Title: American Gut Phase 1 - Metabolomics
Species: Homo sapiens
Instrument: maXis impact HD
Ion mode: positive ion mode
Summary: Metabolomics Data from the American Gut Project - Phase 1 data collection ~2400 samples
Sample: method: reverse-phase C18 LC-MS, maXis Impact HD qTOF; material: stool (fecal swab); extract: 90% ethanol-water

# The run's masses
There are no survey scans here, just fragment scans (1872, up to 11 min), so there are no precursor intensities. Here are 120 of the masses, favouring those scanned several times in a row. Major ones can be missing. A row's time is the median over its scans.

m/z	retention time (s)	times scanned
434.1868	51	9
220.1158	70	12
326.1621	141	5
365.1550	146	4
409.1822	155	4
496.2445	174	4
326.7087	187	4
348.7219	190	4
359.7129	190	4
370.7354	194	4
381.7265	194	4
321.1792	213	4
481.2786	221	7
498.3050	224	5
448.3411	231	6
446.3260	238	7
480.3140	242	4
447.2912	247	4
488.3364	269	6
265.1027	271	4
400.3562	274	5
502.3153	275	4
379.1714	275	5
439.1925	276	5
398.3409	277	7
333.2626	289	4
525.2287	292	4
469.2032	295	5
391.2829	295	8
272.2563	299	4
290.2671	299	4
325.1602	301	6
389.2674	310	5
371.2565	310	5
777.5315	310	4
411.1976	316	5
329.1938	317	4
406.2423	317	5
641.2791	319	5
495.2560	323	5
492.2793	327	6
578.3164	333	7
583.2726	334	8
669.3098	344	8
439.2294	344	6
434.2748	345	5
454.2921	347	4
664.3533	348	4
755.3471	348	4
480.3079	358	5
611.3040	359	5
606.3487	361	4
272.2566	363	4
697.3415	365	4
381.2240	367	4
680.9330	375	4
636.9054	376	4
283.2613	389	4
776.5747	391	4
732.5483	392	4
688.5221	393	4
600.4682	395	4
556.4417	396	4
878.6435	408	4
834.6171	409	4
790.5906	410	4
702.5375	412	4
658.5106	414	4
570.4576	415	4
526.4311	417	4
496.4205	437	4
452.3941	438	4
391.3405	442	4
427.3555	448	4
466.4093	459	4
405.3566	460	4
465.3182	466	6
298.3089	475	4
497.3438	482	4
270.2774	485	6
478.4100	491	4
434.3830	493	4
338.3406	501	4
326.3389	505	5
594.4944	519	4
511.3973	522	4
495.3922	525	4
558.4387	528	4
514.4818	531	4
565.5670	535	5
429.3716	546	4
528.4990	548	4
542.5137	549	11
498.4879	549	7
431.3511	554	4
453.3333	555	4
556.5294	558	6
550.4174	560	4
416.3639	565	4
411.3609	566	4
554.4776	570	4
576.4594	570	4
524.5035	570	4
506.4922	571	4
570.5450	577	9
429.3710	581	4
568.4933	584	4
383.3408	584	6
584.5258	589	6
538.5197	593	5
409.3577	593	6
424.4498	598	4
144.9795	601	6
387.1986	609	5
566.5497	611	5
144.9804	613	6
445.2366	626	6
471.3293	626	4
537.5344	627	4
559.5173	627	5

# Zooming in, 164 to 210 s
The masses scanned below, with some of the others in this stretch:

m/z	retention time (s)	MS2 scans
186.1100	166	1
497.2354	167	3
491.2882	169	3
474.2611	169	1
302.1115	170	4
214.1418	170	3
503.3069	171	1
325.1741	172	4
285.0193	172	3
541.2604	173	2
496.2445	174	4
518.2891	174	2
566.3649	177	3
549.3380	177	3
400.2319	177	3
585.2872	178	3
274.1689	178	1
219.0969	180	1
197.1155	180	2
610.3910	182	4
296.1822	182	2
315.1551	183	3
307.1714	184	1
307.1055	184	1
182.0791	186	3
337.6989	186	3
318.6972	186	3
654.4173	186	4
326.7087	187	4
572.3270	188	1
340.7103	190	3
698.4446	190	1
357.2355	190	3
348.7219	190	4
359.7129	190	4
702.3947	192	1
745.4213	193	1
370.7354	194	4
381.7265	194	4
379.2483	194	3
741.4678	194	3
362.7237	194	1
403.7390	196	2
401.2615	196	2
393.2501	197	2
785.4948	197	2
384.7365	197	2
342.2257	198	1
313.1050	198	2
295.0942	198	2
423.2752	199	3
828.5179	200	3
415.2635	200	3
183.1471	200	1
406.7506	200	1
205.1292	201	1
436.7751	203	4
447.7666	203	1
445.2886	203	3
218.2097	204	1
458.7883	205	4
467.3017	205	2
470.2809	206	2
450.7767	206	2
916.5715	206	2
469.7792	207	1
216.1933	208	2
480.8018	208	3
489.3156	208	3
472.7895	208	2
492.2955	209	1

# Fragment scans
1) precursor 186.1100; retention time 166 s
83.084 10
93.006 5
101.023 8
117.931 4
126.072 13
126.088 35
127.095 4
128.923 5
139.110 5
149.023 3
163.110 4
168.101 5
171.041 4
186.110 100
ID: Ion formula probably C7H17NNaO3+.

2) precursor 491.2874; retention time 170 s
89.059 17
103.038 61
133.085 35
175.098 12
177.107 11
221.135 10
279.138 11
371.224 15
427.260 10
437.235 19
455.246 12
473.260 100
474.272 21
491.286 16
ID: Small ions: 103.038 C4H7O3+, 89.059 C4H9O2+. Often a marker: 89.059 (polyethylene glycol unit); isomers are possible.

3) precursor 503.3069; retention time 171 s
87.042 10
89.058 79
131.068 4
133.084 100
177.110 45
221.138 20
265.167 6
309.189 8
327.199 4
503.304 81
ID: Composition C22H47O12+; not identified further. A better scan would help confirm this. Some main peaks are unassigned, so the spectrum may be mixed.

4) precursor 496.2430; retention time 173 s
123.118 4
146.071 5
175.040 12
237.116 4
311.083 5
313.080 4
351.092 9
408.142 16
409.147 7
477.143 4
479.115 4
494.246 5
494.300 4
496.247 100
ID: Ion formula probably C27H34N3O6+.

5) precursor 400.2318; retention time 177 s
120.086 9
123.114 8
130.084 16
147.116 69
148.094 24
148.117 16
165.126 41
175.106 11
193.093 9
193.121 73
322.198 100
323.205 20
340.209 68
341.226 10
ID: C20H34NO7+; most likely C20H33NO7 as [M+H]+. No structure assigned.
Peak assignments: 340.209 C18H30NO5+ (loss of C2H4O2); 323.205 C15H31O7+ (loss of C5H3N); 193.121 C12H17O2+; 165.126 C11H17O+; 147.116 C11H15+

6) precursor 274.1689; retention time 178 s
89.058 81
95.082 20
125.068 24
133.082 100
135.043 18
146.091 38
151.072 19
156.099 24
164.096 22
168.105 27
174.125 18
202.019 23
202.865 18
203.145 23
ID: No confident match or formula.

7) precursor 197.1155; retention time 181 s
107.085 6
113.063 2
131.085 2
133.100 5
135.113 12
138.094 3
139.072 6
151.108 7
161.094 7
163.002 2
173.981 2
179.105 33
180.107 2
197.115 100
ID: Ion formula probably C9H18NaO3+. The call may need more than this one scan.

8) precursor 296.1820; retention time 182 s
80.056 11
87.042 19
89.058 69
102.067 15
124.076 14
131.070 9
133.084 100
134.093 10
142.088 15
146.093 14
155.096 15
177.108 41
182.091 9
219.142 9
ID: No annotation.

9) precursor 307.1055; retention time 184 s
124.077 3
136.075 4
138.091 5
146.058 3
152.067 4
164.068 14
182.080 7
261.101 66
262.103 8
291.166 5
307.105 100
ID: C18H15N2O3+; most likely C18H14N2O3 as [M+H]+. No structure assigned.
Ranked candidates for C18H14N2O3 [M+H]+: 6% O=c1c2c(cc3n1Cc1cc4ccccc4nc1-3)CC(O)OC2; 4% CC(C(=O)O)c1c2ccccc2n2c1[nH]c(=O)c1ccccc12 (in silico); 90% other
Peak assignments: 307.105 C18H15N2O3+ (precursor); 261.101 C17H13N2O+ (loss of CH2O2); 136.075 C8H10NO+

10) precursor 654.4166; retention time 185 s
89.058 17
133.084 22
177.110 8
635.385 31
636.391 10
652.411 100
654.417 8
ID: [M+NH4]+ of C28H58O15, probably HO-PEG14-OH, OCCOCCOCCOCCOCCOCCOCCOCCOCCOCCOCCOCCOCCOCCO. What was isolated is the M+2 isotope of that ion.

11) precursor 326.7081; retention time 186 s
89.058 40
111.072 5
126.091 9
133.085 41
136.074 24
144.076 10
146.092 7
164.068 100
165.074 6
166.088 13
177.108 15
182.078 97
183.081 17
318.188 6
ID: No confident match or formula.

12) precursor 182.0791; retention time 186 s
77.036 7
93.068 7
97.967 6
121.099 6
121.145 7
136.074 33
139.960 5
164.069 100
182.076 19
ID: Losses from the precursor: H2O to 164.069, CH2O2 to 136.074.

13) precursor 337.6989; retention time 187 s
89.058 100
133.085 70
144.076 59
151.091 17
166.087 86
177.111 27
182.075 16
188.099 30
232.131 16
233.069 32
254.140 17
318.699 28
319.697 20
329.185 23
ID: Unknown.

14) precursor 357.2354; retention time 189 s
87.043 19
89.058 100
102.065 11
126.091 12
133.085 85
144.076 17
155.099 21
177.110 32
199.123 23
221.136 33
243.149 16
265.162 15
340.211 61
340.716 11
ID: Small ions: 144.076 C5H10N3O2+, 102.065 C3H8N3O+, 87.043 C4H7O2+. Formula candidates: C14H29N8O3+ 0.09.

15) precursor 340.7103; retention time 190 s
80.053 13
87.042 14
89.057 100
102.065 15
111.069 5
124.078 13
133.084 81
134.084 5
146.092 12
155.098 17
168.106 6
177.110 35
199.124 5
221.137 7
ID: Small ions: 102.065 C3H8N3O+.

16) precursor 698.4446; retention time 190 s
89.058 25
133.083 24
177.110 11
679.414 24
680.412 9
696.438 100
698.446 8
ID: Tentatively HO-PEG15-OH, OCCOCCOCCOCCOCCOCCOCCOCCOCCOCCOCCOCCOCCOCCOCCO (C30H62O16, [M+NH4]+). What was isolated is the M+2 isotope of that ion.

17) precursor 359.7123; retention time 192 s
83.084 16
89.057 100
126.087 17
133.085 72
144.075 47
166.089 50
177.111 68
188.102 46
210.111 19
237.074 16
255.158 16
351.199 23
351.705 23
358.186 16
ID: Unassigned.

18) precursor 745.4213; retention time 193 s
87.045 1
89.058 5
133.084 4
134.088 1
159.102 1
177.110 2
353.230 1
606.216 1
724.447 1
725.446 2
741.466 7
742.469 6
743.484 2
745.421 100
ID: Ion formula probably C32H66NaO17+. A better scan would help confirm this.

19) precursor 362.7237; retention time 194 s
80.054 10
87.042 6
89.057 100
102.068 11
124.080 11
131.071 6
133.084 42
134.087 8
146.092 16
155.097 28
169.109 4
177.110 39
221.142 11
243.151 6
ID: Small ions: 146.092 C5H12N3O2+, 131.071 C6H11O3+.

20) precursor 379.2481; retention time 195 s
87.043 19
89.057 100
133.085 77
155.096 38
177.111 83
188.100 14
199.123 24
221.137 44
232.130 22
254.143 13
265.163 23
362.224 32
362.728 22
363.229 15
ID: Ion formula probably C22H35O5+. A better scan would help confirm this. Some main peaks are unassigned, so the spectrum may be mixed.

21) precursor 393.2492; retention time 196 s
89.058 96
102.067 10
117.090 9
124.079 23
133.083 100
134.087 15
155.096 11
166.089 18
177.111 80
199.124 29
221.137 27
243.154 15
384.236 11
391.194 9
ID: Formula candidates: C20H33N4O4+ 0.09.

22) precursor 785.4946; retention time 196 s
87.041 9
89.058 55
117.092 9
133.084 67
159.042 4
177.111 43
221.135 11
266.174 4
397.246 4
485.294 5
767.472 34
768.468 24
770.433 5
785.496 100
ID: Ion formula probably C34H74NO18+. What was isolated is the M+1 isotope of that ion.

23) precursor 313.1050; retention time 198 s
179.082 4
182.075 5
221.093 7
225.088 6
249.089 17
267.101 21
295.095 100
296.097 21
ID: Ion formula probably C18H17O5+. A better scan would help confirm this.
Peak assignments: 295.095 C18H15O4+ (loss of H2O); 267.101 C17H15O3+ (loss of CH2O2); 249.089 C17H13O2+ (loss of CH2O2 + H2O)

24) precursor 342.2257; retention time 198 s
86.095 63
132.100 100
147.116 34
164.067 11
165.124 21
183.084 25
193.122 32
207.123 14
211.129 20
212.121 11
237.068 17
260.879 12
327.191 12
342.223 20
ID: Small ions: 147.116 C11H15+.

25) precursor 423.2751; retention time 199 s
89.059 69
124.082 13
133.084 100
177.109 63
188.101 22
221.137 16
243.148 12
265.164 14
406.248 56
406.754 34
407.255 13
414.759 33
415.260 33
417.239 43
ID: Losses from the precursor: NH3 to 406.248. Small ions: 89.059 C4H9O2+. Often a marker: 89.059 (polyethylene glycol unit); isomers are possible.

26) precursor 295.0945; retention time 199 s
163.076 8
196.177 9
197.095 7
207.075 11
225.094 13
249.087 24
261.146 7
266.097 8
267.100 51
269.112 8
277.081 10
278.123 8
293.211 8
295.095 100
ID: Ion formula probably C18H15O4+. A better scan would help confirm this.

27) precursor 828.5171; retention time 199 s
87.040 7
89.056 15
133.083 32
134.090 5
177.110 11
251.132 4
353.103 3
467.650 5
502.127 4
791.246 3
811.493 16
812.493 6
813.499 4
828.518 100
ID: Ion formula probably C36H78NO19+. A better scan would help confirm this.

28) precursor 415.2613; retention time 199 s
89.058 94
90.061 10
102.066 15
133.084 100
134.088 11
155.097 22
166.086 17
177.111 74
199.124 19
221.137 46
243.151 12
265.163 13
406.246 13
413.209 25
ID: No annotation.

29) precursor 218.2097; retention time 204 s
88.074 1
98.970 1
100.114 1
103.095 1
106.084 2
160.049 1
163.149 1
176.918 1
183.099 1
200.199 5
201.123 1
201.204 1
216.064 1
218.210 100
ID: Losses from the precursor: H2O to 200.199.

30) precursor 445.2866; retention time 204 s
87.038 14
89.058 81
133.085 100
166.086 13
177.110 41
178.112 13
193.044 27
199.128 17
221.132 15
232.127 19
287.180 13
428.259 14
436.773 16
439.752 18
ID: Losses from the precursor: NH3 to 428.259.

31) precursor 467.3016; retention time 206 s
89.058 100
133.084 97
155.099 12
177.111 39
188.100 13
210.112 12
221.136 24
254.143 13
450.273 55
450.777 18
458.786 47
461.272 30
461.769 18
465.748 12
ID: Ion formula probably C26H43O7+. A better scan would help confirm this. Some main peaks are unassigned, so the spectrum may be mixed.

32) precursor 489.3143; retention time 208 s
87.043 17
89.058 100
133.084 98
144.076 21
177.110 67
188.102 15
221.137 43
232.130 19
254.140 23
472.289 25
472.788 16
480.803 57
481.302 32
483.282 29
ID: Losses from the precursor: NH3 to 472.289. Small ions: 144.076 C5H10N3O2+, 87.043 C4H7O2+.

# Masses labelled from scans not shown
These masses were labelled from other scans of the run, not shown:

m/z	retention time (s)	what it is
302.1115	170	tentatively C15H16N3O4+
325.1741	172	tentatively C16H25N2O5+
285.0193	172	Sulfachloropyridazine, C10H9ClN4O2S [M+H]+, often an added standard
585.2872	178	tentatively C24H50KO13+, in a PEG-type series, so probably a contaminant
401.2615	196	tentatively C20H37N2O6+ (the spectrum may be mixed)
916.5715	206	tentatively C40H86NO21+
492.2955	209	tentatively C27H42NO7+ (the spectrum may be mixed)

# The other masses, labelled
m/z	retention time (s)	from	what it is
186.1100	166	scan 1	tentatively C7H17NNaO3+
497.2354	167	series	probably an ethoxylated polymer, in a series with steps of C2H4O
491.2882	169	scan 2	unassigned
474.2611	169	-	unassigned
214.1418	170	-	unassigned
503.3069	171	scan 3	probably C22H47O12+ (the spectrum may be mixed)
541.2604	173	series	probably an ethoxylated polymer, in a series with steps of C2H4O
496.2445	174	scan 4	tentatively C27H34N3O6+
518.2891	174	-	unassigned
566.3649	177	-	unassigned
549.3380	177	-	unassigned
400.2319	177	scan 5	probably C20H33NO7 [M+H]+
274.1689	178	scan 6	unassigned
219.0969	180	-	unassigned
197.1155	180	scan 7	tentatively C9H18NaO3+
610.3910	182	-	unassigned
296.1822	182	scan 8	unassigned
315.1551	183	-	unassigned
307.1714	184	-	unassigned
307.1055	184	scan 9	probably C18H14N2O3 [M+H]+
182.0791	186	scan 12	unassigned
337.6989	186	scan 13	unassigned
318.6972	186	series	probably an ethoxylated polymer, in a series with steps of C2H4O
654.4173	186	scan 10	perhaps an isotope peak of C28H62NO15+
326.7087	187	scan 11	unassigned
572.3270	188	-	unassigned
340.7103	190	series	probably an ethoxylated polymer, in a series with steps of C2H4O
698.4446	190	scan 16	perhaps an isotope peak of C30H66NO16+
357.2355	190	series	probably an ethoxylated polymer, in a series with steps of C2H4O
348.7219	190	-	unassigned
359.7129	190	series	probably an ethoxylated polymer, in a series with steps of C2H4O
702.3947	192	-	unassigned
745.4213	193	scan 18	tentatively C32H66NaO17+
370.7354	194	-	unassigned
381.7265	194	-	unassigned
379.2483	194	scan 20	tentatively C22H35O5+ (the spectrum may be mixed), in a PEG-type series, so probably a contaminant
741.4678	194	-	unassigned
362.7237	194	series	probably an ethoxylated polymer, in a series with steps of C2H4O
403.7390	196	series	probably an ethoxylated polymer, in a series with steps of C2H4O
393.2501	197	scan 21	unassigned
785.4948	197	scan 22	perhaps an isotope peak of C34H74NO18+
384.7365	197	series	probably an ethoxylated polymer, in a series with steps of C2H4O
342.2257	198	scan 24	unassigned
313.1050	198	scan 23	tentatively C18H17O5+
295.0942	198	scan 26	tentatively C18H15O4+
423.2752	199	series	probably an ethoxylated polymer, in a series with steps of C2H4O
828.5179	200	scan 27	tentatively C36H78NO19+
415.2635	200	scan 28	unassigned
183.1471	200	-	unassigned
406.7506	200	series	probably an ethoxylated polymer, in a series with steps of C2H4O
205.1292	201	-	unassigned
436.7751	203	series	probably an ethoxylated polymer, in a series with steps of C2H4O
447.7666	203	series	probably an ethoxylated polymer, in a series with steps of C2H4O
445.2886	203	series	probably an ethoxylated polymer, in a series with steps of C2H4O
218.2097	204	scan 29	unassigned
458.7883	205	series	probably an ethoxylated polymer, in a series with steps of C2H4O
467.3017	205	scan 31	tentatively C26H43O7+ (the spectrum may be mixed), in a PEG-type series, so probably a contaminant
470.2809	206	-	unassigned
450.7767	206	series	probably an ethoxylated polymer, in a series with steps of C2H4O
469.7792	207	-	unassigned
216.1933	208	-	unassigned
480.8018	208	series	probably an ethoxylated polymer, in a series with steps of C2H4O
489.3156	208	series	probably an ethoxylated polymer, in a series with steps of C2H4O
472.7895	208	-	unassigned